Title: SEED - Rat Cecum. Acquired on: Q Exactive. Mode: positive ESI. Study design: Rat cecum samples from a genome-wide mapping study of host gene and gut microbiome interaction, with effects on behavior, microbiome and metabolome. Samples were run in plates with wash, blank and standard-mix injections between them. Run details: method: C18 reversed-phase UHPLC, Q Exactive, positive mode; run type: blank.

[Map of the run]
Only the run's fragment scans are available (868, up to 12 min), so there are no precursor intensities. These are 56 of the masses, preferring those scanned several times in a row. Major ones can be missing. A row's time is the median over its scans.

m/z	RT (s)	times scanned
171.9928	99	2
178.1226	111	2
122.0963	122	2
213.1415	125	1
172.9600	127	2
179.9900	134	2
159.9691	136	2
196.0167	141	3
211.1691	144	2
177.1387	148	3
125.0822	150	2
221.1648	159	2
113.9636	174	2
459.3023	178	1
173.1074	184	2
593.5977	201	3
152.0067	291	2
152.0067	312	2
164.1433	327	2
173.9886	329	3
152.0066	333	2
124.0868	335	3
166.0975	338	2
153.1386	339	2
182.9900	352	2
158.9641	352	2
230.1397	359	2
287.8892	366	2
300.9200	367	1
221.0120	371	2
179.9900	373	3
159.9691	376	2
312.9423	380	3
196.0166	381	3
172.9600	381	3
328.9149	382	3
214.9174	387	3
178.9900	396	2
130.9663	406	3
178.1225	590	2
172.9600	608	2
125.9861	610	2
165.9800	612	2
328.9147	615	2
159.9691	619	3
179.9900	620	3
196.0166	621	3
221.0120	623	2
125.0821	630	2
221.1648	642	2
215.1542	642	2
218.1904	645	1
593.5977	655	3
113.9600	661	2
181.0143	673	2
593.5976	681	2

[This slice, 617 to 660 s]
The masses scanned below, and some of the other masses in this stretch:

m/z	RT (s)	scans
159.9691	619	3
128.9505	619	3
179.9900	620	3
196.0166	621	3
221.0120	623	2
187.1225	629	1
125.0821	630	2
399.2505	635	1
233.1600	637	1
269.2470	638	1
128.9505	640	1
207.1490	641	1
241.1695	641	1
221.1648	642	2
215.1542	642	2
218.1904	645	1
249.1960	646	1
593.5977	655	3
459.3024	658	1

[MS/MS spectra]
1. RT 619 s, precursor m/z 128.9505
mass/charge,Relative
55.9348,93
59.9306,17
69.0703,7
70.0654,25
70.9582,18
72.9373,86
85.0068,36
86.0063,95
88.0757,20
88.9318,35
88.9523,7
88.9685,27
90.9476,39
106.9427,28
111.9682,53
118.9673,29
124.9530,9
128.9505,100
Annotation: Likely inorganic or metal-containing ion.

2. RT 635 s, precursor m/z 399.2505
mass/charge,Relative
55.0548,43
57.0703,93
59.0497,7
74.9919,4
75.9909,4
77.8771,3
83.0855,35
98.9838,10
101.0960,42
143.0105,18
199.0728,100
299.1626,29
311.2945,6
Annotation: The ion is C18H40O7P+.
Peak formulas, by exact mass:
m/z 299.1626 C12H28O6P+ loss of C6H12O
m/z 199.0728 C6H16O5P+
m/z 143.0105 C2H8O5P+
m/z 101.0960 C6H13O+
m/z 98.9838 H4O4P+
m/z 83.0855 C6H11+
m/z 59.0497 C3H7O+
m/z 57.0703 C4H9+
m/z 55.0548 C4H7+

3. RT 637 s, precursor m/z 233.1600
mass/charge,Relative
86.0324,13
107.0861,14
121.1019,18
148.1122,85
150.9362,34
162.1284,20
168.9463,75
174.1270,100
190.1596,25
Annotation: No annotation.

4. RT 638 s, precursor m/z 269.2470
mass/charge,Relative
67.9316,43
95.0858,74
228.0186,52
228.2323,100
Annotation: Best ion formula, uncertain: C17H33O2+.

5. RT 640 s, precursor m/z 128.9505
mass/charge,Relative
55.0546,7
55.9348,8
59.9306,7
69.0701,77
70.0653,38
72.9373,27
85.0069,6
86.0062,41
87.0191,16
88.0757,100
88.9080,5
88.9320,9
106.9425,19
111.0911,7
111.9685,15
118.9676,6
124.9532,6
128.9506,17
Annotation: Likely iron adduct ion: FeC2H3NO2+. A better scan would help confirm this.

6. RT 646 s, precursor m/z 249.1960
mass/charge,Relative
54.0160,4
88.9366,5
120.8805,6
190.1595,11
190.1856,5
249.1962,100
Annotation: Likely formula C15H24N2O ([M+H]+, ion C15H25N2O+).

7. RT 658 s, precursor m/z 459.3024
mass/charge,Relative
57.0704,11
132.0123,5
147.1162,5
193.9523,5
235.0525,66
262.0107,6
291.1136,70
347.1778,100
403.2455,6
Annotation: Likely formula C28H43O3P ([M+H]+, ion C28H44O3P+).
Peak formulas, by exact mass:
m/z 347.1778 C20H28O3P+ loss of C8H16
m/z 291.1136 C16H20O3P+ loss of C12H24
m/z 235.0525 C12H12O3P+
m/z 147.1162 C11H15+
m/z 57.0704 C4H9+
Ranked candidates for C28H43O3P [M+H]+:
bis(2,4-ditert-butylphenyl) hydrogen phosphite, CC(C)(C)c1ccc(OP(O)Oc2ccc(C(C)(C)C)cc2C(C)(C)C)c(C(C)(C)C)c1 30%
bis(3,5-ditert-butylphenyl) hydrogen phosphite, CC(C)(C)c1cc(OP(O)Oc2cc(C(C)(C)C)cc(C(C)(C)C)c2)cc(C(C)(C)C)c1 3%
bis(3,4-ditert-butylphenyl) hydrogen phosphite, CC(C)(C)c1ccc(OP(O)Oc2ccc(C(C)(C)C)c(C(C)(C)C)c2)cc1C(C)(C)C 3%
not listed 64%

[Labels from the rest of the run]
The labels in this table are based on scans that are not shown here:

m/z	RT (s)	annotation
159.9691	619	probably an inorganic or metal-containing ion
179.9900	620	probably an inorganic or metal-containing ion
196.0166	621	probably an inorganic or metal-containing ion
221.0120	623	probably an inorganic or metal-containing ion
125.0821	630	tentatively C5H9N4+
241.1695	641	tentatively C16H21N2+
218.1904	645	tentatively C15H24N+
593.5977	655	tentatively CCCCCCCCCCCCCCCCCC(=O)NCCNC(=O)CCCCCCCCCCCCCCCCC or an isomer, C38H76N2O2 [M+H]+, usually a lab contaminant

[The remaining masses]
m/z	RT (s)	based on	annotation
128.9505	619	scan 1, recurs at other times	probably an inorganic or metal-containing ion (perhaps background, or a peak's tail)
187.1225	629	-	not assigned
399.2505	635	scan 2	C18H40O7P+
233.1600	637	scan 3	not assigned
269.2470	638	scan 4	tentatively C17H33O2+
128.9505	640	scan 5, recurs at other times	probably an iron adduct ion (perhaps background, or a peak's tail)
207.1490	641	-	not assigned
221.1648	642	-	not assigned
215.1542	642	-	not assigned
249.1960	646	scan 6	probably C15H24N2O [M+H]+
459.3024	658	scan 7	probably C28H43O3P [M+H]+